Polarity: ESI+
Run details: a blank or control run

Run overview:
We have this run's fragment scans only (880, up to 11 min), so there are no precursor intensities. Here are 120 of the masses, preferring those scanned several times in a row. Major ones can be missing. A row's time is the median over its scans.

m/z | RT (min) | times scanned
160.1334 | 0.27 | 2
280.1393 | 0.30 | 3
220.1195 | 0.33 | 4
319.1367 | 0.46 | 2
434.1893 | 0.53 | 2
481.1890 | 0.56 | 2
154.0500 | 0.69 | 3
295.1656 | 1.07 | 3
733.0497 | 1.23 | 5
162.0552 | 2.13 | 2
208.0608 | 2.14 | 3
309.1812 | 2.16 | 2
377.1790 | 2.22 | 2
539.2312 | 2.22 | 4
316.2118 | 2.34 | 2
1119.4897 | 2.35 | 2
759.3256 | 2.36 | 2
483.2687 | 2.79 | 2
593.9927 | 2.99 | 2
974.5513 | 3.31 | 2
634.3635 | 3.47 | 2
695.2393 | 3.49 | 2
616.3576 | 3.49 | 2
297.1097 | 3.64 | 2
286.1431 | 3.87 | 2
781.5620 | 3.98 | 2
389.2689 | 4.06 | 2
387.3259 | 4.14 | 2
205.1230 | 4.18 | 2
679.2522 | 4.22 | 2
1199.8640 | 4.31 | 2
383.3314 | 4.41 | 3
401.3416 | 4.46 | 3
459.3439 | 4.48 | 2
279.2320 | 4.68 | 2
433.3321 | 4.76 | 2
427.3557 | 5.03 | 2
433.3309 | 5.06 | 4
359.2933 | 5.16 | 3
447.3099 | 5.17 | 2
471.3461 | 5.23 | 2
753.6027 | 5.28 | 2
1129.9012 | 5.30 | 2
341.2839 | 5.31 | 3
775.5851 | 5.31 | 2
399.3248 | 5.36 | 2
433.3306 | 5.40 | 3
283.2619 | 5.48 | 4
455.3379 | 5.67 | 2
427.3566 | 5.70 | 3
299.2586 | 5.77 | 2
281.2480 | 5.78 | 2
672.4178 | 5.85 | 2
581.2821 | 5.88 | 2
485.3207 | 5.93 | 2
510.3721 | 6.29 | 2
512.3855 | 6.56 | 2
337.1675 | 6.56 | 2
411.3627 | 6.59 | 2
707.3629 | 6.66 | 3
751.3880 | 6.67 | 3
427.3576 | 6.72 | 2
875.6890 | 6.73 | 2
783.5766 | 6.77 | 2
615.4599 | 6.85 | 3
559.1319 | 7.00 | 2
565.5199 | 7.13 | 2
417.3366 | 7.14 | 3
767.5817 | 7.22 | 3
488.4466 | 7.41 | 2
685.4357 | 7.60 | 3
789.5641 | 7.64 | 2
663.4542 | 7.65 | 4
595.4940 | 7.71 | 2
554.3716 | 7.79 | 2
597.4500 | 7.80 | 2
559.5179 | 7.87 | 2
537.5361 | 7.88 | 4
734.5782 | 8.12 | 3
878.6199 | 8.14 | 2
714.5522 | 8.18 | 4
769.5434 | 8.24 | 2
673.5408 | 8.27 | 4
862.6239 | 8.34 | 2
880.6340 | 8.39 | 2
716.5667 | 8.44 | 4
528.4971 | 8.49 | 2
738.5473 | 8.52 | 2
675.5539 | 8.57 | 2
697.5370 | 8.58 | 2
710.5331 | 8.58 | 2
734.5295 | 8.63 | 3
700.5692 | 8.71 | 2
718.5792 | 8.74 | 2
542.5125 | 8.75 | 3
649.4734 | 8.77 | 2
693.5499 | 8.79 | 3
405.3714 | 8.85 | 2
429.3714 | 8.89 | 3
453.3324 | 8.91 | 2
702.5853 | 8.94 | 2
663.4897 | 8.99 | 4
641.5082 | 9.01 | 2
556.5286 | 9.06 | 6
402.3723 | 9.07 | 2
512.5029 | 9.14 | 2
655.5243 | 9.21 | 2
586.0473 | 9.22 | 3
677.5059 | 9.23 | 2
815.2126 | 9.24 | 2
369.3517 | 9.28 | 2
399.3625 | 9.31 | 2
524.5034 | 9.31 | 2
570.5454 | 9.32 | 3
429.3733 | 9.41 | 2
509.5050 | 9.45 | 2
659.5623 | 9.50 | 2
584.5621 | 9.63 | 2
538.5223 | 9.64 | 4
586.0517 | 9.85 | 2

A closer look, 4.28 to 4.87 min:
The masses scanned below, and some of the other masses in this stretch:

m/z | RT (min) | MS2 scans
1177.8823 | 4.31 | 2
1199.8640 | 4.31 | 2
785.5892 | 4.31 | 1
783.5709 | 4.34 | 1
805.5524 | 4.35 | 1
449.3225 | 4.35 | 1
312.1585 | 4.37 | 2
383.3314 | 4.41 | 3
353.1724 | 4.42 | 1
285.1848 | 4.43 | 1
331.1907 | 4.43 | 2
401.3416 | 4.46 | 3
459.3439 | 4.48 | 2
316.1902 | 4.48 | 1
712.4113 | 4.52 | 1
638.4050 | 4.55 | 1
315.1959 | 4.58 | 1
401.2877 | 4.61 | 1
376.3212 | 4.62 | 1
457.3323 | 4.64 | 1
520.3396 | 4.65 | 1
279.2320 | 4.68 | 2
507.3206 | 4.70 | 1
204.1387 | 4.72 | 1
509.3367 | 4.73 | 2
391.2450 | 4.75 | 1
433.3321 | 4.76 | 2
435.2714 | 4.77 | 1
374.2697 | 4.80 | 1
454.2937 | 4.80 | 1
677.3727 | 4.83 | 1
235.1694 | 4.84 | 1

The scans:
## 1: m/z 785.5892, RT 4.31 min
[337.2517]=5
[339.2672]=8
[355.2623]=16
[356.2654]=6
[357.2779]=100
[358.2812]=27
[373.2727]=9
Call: Composition C48H81O8+; not identified further. Confidence 1.00. Class: Steroids and steroid derivatives.
Fragment ions: 337.2517 = C24H33O+ | 339.2672 = C24H35O+ | 355.2623 = C24H35O2+ | 357.2779 = C24H37O2+ | 373.2727 = C24H37O3+

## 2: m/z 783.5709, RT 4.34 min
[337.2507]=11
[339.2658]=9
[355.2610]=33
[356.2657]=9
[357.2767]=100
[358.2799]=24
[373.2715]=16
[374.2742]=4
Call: [M+H]+ of C48H78O8; a weak lead is CC(CCC(=O)O)C1CCC2C3C(O)CC4CC(OC(=O)CCC(C)C5CCC6C7C(O)CC8CC(O)CCC8(C)C7CC(O)C56C)CCC4(C)C3CCC12C or something close to it. Confidence 0.52.
Candidates for C48H78O8 [M+H]+, with the chance of each: CC(CCC(=O)O)C1CCC2C3C(O)CC4CC(OC(=O)CCC(C)C5CCC6C7C(O)CC8CC(O)CCC8(C)C7CC(O)C56C)CCC4(C)C3CCC12C, p=37% | CC(CCC(=O)OC1CCC2(C)C(C1)CC(O)C1C2CC(O)C2(C)C(C(C)CCC(=O)O)CCC12)C1CCC2C3CCC4CC(O)CCC4(C)C3CC(O)C12C, p=10% | CC(CCC(=O)OC1CCC2(C)C(C1)CC(O)C1C2CC(O)C2(C)C(C(C)CCC(=O)O)CCC12)C1CCC2C3C(O)CC4CC(O)CCC4(C)C3CCC12C, p=7% | none of these, p=46%
Fragment ions: 337.2507 = C24H33O+ | 339.2658 = C24H35O+ | 355.2610 = C24H35O2+ | 357.2767 = C24H37O2+ | 373.2715 = C24H37O3+

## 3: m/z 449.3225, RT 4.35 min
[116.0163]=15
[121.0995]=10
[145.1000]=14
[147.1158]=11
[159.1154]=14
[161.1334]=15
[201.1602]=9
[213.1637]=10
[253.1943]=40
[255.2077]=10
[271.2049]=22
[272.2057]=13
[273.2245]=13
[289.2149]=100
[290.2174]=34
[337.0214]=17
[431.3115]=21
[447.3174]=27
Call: Composition C27H45O5+; not identified further. This scan alone may not settle the call.

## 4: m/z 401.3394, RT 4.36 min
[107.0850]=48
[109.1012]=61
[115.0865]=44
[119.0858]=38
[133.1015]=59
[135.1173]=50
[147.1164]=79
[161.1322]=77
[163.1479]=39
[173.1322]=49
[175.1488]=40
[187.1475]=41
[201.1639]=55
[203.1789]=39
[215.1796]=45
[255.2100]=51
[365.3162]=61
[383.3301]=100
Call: Composition C27H45O2+; not identified further. Confidence 0.98. Class: Steroids and steroid derivatives.
Fragment ions: 107.0850 = C8H11+ | 109.1012 = C8H13+ | 119.0858 = C9H11+ | 133.1015 = C10H13+ | 135.1173 = C10H15+ | 147.1164 = C11H15+ | 161.1322 = C12H17+ | 163.1479 = C12H19+ | 173.1322 = C13H17+ | 175.1488 = C13H19+ | 187.1475 = C14H19+ | 201.1639 = C15H21+ | 203.1789 = C15H23+ | 215.1796 = C16H23+ | 255.2100 = C19H27+ | 383.3301 = C27H43O+ (H2O lost)

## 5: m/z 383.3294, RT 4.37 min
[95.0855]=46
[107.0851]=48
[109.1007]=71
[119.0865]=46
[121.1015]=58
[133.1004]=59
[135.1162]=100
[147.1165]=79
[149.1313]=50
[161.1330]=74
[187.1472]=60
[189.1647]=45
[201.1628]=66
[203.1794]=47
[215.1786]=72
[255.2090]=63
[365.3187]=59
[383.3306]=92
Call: Composition C27H43O+; not identified further. Confidence 0.99. Class: Steroids and steroid derivatives.
Fragment ions: 95.0855 = C7H11+ | 107.0851 = C8H11+ | 109.1007 = C8H13+ | 119.0865 = C9H11+ | 121.1015 = C9H13+ | 133.1004 = C10H13+ | 135.1162 = C10H15+ | 147.1165 = C11H15+ | 149.1313 = C11H17+ | 161.1330 = C12H17+ | 187.1472 = C14H19+ | 189.1647 = C14H21+ | 201.1628 = C15H21+ | 203.1794 = C15H23+ | 215.1786 = C16H23+ | 255.2090 = C19H27+ | 365.3187 = C27H41+ (H2O lost) | 383.3306 = C27H43O+ (precursor)

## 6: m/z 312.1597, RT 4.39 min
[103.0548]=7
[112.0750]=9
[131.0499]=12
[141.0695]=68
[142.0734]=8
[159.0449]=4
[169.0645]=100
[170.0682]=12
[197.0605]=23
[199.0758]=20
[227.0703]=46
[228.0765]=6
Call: Composition C19H22NO3+; not identified further. Confidence 1.00. Class: Benzodioxoles.
Fragment ions: 103.0548 = C8H7+ | 112.0750 = C6H10NO+ | 131.0499 = C9H7O+ | 141.0695 = C11H9+ | 159.0449 = C10H7O2+ | 169.0645 = C12H9O+ | 197.0605 = C13H9O2+ | 199.0758 = C13H11O2+ | 227.0703 = C14H11O3+ (C5H11N lost)

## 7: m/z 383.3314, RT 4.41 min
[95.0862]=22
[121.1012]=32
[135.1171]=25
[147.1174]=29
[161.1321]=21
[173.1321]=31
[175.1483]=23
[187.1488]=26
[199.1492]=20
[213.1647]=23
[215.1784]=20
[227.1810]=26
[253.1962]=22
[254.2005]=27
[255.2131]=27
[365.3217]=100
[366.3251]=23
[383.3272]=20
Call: Composition C27H43O+; not identified further. Confidence 1.00. Class: Steroids and steroid derivatives.
Fragment ions: 95.0862 = C7H11+ | 121.1012 = C9H13+ | 135.1171 = C10H15+ | 147.1174 = C11H15+ | 161.1321 = C12H17+ | 173.1321 = C13H17+ | 175.1483 = C13H19+ | 187.1488 = C14H19+ | 199.1492 = C15H19+ | 213.1647 = C16H21+ | 215.1784 = C16H23+ | 227.1810 = C17H23+ | 253.1962 = C19H25+ | 365.3217 = C27H41+ (H2O lost) | 383.3272 = C27H43O+ (precursor)

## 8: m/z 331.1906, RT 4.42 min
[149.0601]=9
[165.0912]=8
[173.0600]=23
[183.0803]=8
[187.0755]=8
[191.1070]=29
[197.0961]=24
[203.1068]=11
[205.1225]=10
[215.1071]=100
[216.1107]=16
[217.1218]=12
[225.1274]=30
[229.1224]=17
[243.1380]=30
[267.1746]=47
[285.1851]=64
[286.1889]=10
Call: [M+H]+ of carnosol (C20H26O4); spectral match. CC(C)c1cc2c(c(O)c1O)C13CCCC(C)(C)C1CC2OC3=O. Compound class: Lipids and lipid-like molecules / Prenol lipids.
Fragment ions: 149.0601 = C9H9O2+ | 165.0912 = C10H13O2+ | 173.0600 = C11H9O2+ | 183.0803 = C13H11O+ | 187.0755 = C12H11O2+ | 191.1070 = C12H15O2+ | 197.0961 = C14H13O+ | 203.1068 = C13H15O2+ | 205.1225 = C13H17O2+ | 215.1071 = C14H15O2+ | 217.1218 = C14H17O2+ | 225.1274 = C16H17O+ | 229.1224 = C15H17O2+ | 243.1380 = C16H19O2+ (C4H8O2 lost) | 267.1746 = C19H23O+ (CH2O2 + H2O lost) | 285.1851 = C19H25O2+ (CH2O2 lost)

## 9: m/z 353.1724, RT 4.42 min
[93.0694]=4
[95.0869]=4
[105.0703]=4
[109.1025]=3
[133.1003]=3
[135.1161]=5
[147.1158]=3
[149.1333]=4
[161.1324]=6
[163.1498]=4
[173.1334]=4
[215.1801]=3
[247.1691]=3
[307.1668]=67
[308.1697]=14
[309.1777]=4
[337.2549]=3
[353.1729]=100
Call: Appears at about the same time as scan 8, and together they fit one molecule, C20H26O4, as [M+H]+ there and [M+Na]+ here. The ion is then C20H26NaO4+.
Candidates for C20H26O4 [M+Na]+, with the chance of each: Carnosol, CC(C)c1cc2c(c(O)c1O)C13CCCC(C)(C)C1CC2OC3=O, p=47% | CC(C)C1=CC2=C(C(=O)C1=O)C1(OC=O)CCCC(C)(C)C1CC2, p=17% | Przewalskin B, CC(C)C1=CC23CCC4C(=CCCC4(C)C)C2OC(=O)C3(O)C1=O, p=4% | CC12CCC3C(CC(=O)C4=CC(OC=O)CCC43C)C1CCC2=O, p=3% | none of these, p=29%
Fragment ions: 93.0694 = C7H9+ | 95.0869 = C7H11+ | 105.0703 = C8H9+ | 109.1025 = C8H13+ | 133.1003 = C10H13+ | 135.1161 = C10H15+ | 149.1333 = C11H17+ | 161.1324 = C12H17+ | 173.1334 = C13H17+ | 215.1801 = C16H23+ | 247.1691 = C16H23O2+ | 307.1668 = C19H24NaO2+ (CH2O2 lost) | 353.1729 = C20H26NaO4+ (precursor)

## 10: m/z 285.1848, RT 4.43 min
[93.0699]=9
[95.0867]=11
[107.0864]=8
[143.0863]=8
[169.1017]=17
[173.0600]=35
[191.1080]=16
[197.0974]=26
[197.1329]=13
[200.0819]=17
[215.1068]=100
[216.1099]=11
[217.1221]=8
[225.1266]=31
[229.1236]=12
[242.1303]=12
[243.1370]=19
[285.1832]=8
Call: Composition C19H25O2+; not identified further. Confidence 1.00.
Fragment ions: 93.0699 = C7H9+ | 95.0867 = C7H11+ | 107.0864 = C8H11+ | 143.0863 = C11H11+ | 169.1017 = C13H13+ | 173.0600 = C11H9O2+ | 191.1080 = C12H15O2+ (C7H10 lost) | 197.0974 = C14H13O+ (C5H12O lost) | 197.1329 = C15H17+ (C4H8O2 lost) | 215.1068 = C14H15O2+ (C5H10 lost) | 217.1221 = C14H17O2+ (C5H8 lost) | 225.1266 = C16H17O+ (C3H8O lost) | 229.1236 = C15H17O2+ (C4H8 lost) | 243.1370 = C16H19O2+ (C3H6 lost) | 285.1832 = C19H25O2+ (precursor)

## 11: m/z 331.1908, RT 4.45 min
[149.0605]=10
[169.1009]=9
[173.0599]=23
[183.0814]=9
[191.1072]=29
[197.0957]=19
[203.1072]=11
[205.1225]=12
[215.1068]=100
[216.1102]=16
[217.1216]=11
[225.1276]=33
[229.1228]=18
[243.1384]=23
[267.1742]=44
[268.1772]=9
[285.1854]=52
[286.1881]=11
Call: carnosol, C20H26O4, [M+H]+, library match (level 2). SMILES CC(C)c1cc2c(c(O)c1O)C13CCCC(C)(C)C1CC2OC3=O. Compound class: Prenol lipids.
Fragment ions: 149.0605 = C9H9O2+ | 169.1009 = C13H13+ | 173.0599 = C11H9O2+ | 183.0814 = C13H11O+ | 191.1072 = C12H15O2+ | 197.0957 = C14H13O+ | 203.1072 = C13H15O2+ | 205.1225 = C13H17O2+ | 215.1068 = C14H15O2+ | 217.1216 = C14H17O2+ | 225.1276 = C16H17O+ | 229.1228 = C15H17O2+ | 243.1384 = C16H19O2+ (C4H8O2 lost) | 267.1742 = C19H23O+ (CH2O2 + H2O lost) | 285.1854 = C19H25O2+ (CH2O2 lost)

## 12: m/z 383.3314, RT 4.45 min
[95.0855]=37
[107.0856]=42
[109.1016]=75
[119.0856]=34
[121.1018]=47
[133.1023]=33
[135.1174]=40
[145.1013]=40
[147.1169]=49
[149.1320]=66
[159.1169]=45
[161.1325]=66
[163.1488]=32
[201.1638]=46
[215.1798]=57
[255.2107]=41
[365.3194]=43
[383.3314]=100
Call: Composition C27H43O+; not identified further. Confidence 1.00. Class: Steroids and steroid derivatives.
Fragment ions: 95.0855 = C7H11+ | 107.0856 = C8H11+ | 109.1016 = C8H13+ | 119.0856 = C9H11+ | 121.1018 = C9H13+ | 133.1023 = C10H13+ | 135.1174 = C10H15+ | 145.1013 = C11H13+ | 147.1169 = C11H15+ | 149.1320 = C11H17+ | 159.1169 = C12H15+ | 161.1325 = C12H17+ | 163.1488 = C12H19+ | 201.1638 = C15H21+ | 215.1798 = C16H23+ | 255.2107 = C19H27+ | 365.3194 = C27H41+ (H2O lost) | 383.3314 = C27H43O+ (precursor)

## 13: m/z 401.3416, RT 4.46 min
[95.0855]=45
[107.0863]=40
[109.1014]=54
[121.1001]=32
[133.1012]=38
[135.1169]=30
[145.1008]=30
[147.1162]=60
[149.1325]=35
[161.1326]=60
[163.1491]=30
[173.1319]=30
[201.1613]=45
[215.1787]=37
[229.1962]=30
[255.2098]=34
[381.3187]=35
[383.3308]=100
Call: Composition C27H45O2+; not identified further. Confidence 0.99. Class: Steroids and steroid derivatives.
Fragment ions: 95.0855 = C7H11+ | 107.0863 = C8H11+ | 109.1014 = C8H13+ | 121.1001 = C9H13+ | 133.1012 = C10H13+ | 135.1169 = C10H15+ | 145.1008 = C11H13+ | 147.1162 = C11H15+ | 149.1325 = C11H17+ | 161.1326 = C12H17+ | 163.1491 = C12H19+ | 173.1319 = C13H17+ | 215.1787 = C16H23+ | 229.1962 = C17H25+ | 255.2098 = C19H27+ | 383.3308 = C27H43O+ (H2O lost)

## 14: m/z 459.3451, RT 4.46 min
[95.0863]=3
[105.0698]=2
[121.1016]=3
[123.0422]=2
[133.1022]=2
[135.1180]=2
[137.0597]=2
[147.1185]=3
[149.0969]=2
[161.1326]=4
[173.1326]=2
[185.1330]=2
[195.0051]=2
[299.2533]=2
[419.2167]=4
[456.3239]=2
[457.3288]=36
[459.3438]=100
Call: Tentative composition C29H47O4+. The call may need more than this one scan.

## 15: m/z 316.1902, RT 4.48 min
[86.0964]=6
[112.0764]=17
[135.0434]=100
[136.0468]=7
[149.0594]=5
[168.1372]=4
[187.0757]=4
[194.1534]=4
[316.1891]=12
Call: Formula C19H25NO3, ion [M+H]+. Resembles piperettine (O=C(CCCCC=Cc1ccc2c(c1)OCO2)N1CCCCC1) but not peak for peak; possibly an isomer. Compound class: Benzodioxoles.
Fragment ions: 112.0764 = C6H10NO+ | 135.0434 = C8H7O2+ | 187.0757 = C12H11O2+ | 194.1534 = C12H20NO+ | 316.1891 = C19H26NO3+ (precursor)

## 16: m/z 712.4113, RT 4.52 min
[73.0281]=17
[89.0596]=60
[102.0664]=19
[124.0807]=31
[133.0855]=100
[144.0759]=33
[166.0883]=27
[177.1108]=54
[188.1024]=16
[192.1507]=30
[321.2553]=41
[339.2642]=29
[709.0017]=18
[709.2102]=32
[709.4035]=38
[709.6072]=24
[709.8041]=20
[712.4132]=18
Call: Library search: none. No formula scored well. Low-mass fragments fit 144.0759 C5H10N3O2+, 89.0596 C4H9O2+, 73.0281 C3H5O2+. Commonly read as 89.0596 (polyethylene glycol unit), though other structures fit.

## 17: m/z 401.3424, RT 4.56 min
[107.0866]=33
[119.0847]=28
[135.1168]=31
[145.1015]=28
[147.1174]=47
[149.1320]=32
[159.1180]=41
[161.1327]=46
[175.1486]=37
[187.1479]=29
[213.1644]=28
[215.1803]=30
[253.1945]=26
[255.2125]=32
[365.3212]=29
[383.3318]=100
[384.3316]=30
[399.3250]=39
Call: Composition C27H45O2+; not identified further. Confidence 0.99. Class: Steroids and steroid derivatives.
Fragment ions: 107.0866 = C8H11+ | 119.0847 = C9H11+ | 135.1168 = C10H15+ | 145.1015 = C11H13+ | 147.1174 = C11H15+ | 149.1320 = C11H17+ | 159.1180 = C12H15+ | 161.1327 = C12H17+ | 175.1486 = C13H19+ | 187.1479 = C14H19+ | 213.1644 = C16H21+ | 215.1803 = C16H23+ | 255.2125 = C19H27+ | 365.3212 = C27H41+ (2 H2O lost) | 383.3318 = C27H43O+ (H2O lost)

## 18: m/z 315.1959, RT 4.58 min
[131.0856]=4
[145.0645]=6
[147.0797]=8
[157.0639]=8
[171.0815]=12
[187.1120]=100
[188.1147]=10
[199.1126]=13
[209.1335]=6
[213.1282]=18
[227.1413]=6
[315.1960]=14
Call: [M+H]+ of 1,4a-dimethyl-9-oxo-7-propan-2-yl-3,4,10,10a-tetrahydro-2H-phenanthrene-1-carboxylic acid (C20H26O3); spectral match. c1cc2c(cc1C(C)C)C(=O)CC1C(C)(C(=O)O)CCCC21C. Compound class: Prenol lipids.
Fragment ions: 131.0856 = C10H11+ | 145.0645 = C10H9O+ | 147.0797 = C10H11O+ | 157.0639 = C11H9O+ | 171.0815 = C12H11O+ | 187.1120 = C13H15O+ | 199.1126 = C14H15O+ | 209.1335 = C16H17+ | 213.1282 = C15H17O+ | 227.1413 = C16H19O+ (C4H8O2 lost) | 315.1960 = C20H27O3+ (precursor)

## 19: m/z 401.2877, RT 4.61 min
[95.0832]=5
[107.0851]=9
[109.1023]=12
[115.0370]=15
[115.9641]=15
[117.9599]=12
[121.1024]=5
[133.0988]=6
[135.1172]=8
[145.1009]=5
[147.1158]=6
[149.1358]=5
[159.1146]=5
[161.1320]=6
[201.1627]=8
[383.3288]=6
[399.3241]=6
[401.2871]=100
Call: Tentative composition C20H42NaO6+. The call may need more than this one scan. Confidence 0.56.
Fragment ions: 107.0851 = C8H11+ | 109.1023 = C8H13+ | 115.0370 = C3H8NaO3+ | 121.1024 = C9H13+ | 135.1172 = C10H15+ | 145.1009 = C11H13+ | 161.1320 = C12H17+ | 401.2871 = C20H42NaO6+ (precursor)

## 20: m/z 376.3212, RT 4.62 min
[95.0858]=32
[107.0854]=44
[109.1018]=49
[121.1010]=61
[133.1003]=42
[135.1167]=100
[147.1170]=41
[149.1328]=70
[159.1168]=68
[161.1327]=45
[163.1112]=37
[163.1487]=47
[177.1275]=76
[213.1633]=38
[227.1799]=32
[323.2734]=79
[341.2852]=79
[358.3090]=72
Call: [M+H]+ of C24H41NO2; a weak lead is CC(CCC(N)=O)C1CCC2C3CCC4CC(O)CCC4(C)C3CCC12C or something close to it. Confidence 0.52. Class: Steroids and steroid derivatives.
Candidates for C24H41NO2 [M+H]+, with the chance of each: CC(CCC(N)=O)C1CCC2C3CCC4CC(O)CCC4(C)C3CCC12C, p=36% | CC(CCC(N)=O)C1CCC2C3C(O)CC4CCCCC4(C)C3CCC12C, p=13% | none of these, p=51%
Fragment ions: 95.0858 = C7H11+ | 107.0854 = C8H11+ | 109.1018 = C8H13+ | 121.1010 = C9H13+ | 133.1003 = C10H13+ | 135.1167 = C10H15+ | 147.1170 = C11H15+ | 149.1328 = C11H17+ | 159.1168 = C12H15+ | 161.1327 = C12H17+ | 163.1112 = C11H15O+ | 163.1487 = C12H19+ | 177.1275 = C12H17O+ | 323.2734 = C24H35+ (2 H2O + NH3 lost) | 341.2852 = C24H37O+ (H2O + NH3 lost) | 358.3090 = C24H40NO+ (H2O lost)

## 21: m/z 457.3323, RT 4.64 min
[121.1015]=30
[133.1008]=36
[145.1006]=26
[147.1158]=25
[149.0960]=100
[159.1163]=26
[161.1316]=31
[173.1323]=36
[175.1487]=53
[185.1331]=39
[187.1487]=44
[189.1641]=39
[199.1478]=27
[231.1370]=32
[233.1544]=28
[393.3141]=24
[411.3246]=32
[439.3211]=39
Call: Ion C29H45O4+, likely [M+H]+ of C29H44O4; structure open. Confidence 0.84.
Candidates for C29H44O4 [M+H]+, with the chance of each: 30-Norhederagenin, C=C1CCC2(C(=O)O)CCC3(C)C(=CCC4C5(C)CCC(O)C(C)(CO)C5CCC43C)C2C1, p=11% | CC(C)=CCCC1=C2C(CC3(C)C2CC(O)C2C4(C)CCC(O)C(C)C4CCC23C)OC1=O, p=4% | none of these, p=85%
Fragment ions: 121.1015 = C9H13+ | 133.1008 = C10H13+ | 145.1006 = C11H13+ | 147.1158 = C11H15+ | 149.0960 = C10H13O+ | 159.1163 = C12H15+ | 161.1316 = C12H17+ | 173.1323 = C13H17+ | 175.1487 = C13H19+ | 185.1331 = C14H17+ | 187.1487 = C14H19+ | 189.1641 = C14H21+ | 199.1478 = C15H19+ | 231.1370 = C15H19O2+ | 233.1544 = C15H21O2+ | 393.3141 = C28H41O+ (CH2O2 + H2O lost) | 411.3246 = C28H43O2+ (CH2O2 lost) | 439.3211 = C29H43O3+ (H2O lost)

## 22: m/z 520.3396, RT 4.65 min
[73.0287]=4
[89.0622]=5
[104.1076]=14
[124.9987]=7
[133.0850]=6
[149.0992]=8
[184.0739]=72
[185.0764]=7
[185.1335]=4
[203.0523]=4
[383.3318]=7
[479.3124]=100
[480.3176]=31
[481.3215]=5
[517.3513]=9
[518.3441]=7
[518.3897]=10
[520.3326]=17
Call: Lipid: LPC 18:2 (C26H50NO7P, [M+H]+). The chain is known only by its carbons and double bonds.
Fragment ions: 73.0287 = C3H5O2+ | 104.1076 = C5H14NO+ | 124.9987 = C2H6O4P+ | 184.0739 = C5H15NO4P+ | 185.1335 = C14H17+ | 479.3124 = C24H48O7P+ (C2H3N lost)

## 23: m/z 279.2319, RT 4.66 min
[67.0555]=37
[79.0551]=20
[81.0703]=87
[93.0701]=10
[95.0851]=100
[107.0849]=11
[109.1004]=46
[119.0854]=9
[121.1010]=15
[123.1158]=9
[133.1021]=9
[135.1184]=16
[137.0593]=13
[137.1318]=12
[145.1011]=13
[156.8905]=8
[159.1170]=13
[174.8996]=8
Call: Composition C18H31O2+; not identified further. Confidence 1.00. Class: Fatty Acyls.
Fragment ions: 67.0555 = C5H7+ | 79.0551 = C6H7+ | 81.0703 = C6H9+ | 93.0701 = C7H9+ | 95.0851 = C7H11+ | 107.0849 = C8H11+ | 109.1004 = C8H13+ | 119.0854 = C9H11+ | 121.1010 = C9H13+ | 123.1158 = C9H15+ | 133.1021 = C10H13+ | 137.0593 = C8H9O2+ | 137.1318 = C10H17+ | 145.1011 = C11H13+

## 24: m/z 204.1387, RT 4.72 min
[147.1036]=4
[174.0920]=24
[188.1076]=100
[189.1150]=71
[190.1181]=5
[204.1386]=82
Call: Ion C13H18NO+, likely [M+H]+ of C13H17NO; structure open. Confidence 0.85.
Fragment ions: 174.0920 = C11H12NO+ (C2H6 lost) | 188.1076 = C12H14NO+ (CH4 lost) | 204.1386 = C13H18NO+ (precursor)

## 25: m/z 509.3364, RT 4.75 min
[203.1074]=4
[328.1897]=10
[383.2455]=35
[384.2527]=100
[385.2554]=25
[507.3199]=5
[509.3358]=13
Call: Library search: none. Formula candidates: C31H45N2O4+, score 0.27.

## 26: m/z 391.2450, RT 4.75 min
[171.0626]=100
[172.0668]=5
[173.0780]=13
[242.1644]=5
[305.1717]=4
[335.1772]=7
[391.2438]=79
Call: Ion C21H36NaO5+, likely [M+Na]+ of C21H36O5; structure open. Confidence 0.74.
Fragment ions: 171.0626 = C6H12NaO4+ | 173.0780 = C6H14NaO4+ | 305.1717 = C16H26NaO4+ (C5H10O lost) | 391.2438 = C21H36NaO5+ (precursor)

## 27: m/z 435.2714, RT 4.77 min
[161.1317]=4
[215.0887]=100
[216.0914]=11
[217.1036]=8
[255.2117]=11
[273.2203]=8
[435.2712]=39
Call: Tentative composition C23H40NaO6+. This ion alone may not settle the call. Confidence 0.55.
Fragment ions: 161.1317 = C12H17+ | 215.0887 = C8H16NaO5+ | 217.1036 = C8H18NaO5+ | 435.2712 = C23H40NaO6+ (precursor)

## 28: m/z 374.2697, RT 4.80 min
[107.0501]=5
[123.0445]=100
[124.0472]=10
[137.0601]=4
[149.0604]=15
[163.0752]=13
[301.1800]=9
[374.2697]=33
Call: Composition C23H36NO3+; not identified further. Confidence 1.00. Class: Phenols.
Fragment ions: 107.0501 = C7H7O+ | 123.0445 = C7H7O2+ | 137.0601 = C8H9O2+ | 149.0604 = C9H9O2+ | 163.0752 = C10H11O2+ | 301.1800 = C19H25O3+ (C4H11N lost) | 374.2697 = C23H36NO3+ (precursor)

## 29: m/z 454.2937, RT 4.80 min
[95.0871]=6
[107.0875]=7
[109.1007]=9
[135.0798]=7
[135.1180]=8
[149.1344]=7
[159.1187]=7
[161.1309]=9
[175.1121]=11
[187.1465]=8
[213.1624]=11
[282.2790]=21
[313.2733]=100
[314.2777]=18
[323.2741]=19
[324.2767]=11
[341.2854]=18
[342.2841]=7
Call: Lipid: LPE 16:0 (C21H44NO7P, [M+H]+).
Fragment ions: 109.1007 = C8H13+ | 135.0798 = C9H11O+ | 135.1180 = C10H15+ | 175.1121 = C12H15O+ | 187.1465 = C14H19+ | 213.1624 = C16H21+ | 282.2790 = C18H36NO+ | 313.2733 = C19H37O3+

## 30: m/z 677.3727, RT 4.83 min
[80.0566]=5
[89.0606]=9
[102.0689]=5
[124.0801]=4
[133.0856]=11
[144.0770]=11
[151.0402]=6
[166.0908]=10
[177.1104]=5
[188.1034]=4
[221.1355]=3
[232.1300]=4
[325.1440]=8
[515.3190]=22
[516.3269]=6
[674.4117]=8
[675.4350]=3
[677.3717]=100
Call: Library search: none. No formula scored well. Mass differences fit C6H10O5 to 515.3190. Low-mass fragments fit 89.0606 C4H9O2+. Commonly read as 89.0606 (polyethylene glycol unit), though other structures fit.

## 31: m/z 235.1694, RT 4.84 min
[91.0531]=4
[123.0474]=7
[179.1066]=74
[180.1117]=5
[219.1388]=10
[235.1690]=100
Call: Best structure, with high confidence: 3,5-Ditert-butyl-4-hydroxybenzaldehyde, CC(C)(C)c1cc(C=O)cc(C(C)(C)C)c1O (C15H22O2, [M+H]+). Confidence 0.91.
Candidates for C15H22O2 [M+H]+, with the chance of each: 3,5-Ditert-butyl-4-hydroxybenzaldehyde, CC(C)(C)c1cc(C=O)cc(C(C)(C)C)c1O, p=91% | 3,5-Di-tert-butylsalicylaldehyde, CC(C)(C)c1cc(C=O)c(O)c(C(C)(C)C)c1, p=5% | none of these, p=4%
Fragment ions: 91.0531 = C7H7+ benzyl/tropylium | 179.1066 = C11H15O2+ (*c1cc(C=O)cc(C(C)(C)C)c1O) | 219.1388 = C14H19O2+ (CH4 lost) | 235.1690 = C15H23O2+ (precursor)

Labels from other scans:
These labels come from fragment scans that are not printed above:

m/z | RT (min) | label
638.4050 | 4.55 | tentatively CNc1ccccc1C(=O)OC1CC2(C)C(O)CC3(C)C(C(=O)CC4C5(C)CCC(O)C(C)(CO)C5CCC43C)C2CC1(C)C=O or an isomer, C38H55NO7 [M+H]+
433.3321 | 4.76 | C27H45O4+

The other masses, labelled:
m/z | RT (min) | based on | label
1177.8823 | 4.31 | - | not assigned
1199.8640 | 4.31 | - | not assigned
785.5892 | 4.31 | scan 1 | C48H81O8+
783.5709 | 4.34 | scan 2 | tentatively CC(CCC(=O)O)C1CCC2C3C(O)CC4CC(OC(=O)CCC(C)C5CCC6C7C(O)CC8CC(O)CCC8(C)C7CC(O)C56C)CCC4(C)C3CCC12C or an isomer, C48H78O8 [M+H]+
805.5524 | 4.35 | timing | probably [M+Na]+ of the molecule that gives 783.5709 (C48H78O8)
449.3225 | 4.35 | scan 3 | probably C27H45O5+
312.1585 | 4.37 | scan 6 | C19H22NO3+
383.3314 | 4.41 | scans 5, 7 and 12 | C27H43O+
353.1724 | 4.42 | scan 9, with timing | probably [M+Na]+ of the molecule that gives 331.1907 (putatively carnosol)
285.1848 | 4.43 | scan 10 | C19H25O2+
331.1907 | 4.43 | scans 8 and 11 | putatively carnosol, C20H26O4 [M+H]+
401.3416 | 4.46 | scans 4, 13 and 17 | C27H45O2+
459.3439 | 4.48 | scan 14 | tentatively C29H47O4+
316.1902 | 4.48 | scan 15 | tentatively piperettine or an isomer, C19H25NO3 [M+H]+
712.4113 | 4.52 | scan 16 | not assigned
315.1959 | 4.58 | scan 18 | putatively 1,4a-dimethyl-9-oxo-7-propan-2-yl-3,4,10,10a-tetrahydro-2H-phenanthrene-1-carboxylic acid, C20H26O3 [M+H]+
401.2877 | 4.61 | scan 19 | tentatively C20H42NaO6+
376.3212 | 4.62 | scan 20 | tentatively CC(CCC(N)=O)C1CCC2C3CCC4CC(O)CCC4(C)C3CCC12C or an isomer, C24H41NO2 [M+H]+
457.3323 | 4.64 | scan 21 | probably C29H44O4 [M+H]+
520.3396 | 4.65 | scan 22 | LPC 18:2, C26H50NO7P [M+H]+
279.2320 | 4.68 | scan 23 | C18H31O2+
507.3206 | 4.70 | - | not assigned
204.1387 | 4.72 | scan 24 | probably C13H17NO [M+H]+
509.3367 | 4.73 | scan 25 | not assigned
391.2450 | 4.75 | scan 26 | probably C21H36O5 [M+Na]+
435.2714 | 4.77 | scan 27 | tentatively C23H40NaO6+
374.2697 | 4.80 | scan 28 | C23H36NO3+
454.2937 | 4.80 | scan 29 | LPE 16:0, C21H44NO7P [M+H]+
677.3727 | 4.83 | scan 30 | not assigned
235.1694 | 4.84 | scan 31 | 3,5-Ditert-butyl-4-hydroxybenzaldehyde, C15H22O2 [M+H]+, usually a lab contaminant

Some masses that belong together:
- At 4.34 min, 2 masses probably come from one molecule, tentatively CC(CCC(=O)O)C1CCC2C3C(O)CC4CC(OC(=O)CCC(C)C5CCC6C7C(O)CC8CC(O)CCC8(C)C7CC(O)C56C)CCC4(C)C3CCC12C or an isomer (C48H78O8): 783.5709 [M+H]+ and 805.5524 [M+Na]+.
- At 4.43 min, 2 masses probably come from one molecule, putatively carnosol (C20H26O4): 331.1907 [M+H]+ and 353.1724 [M+Na]+.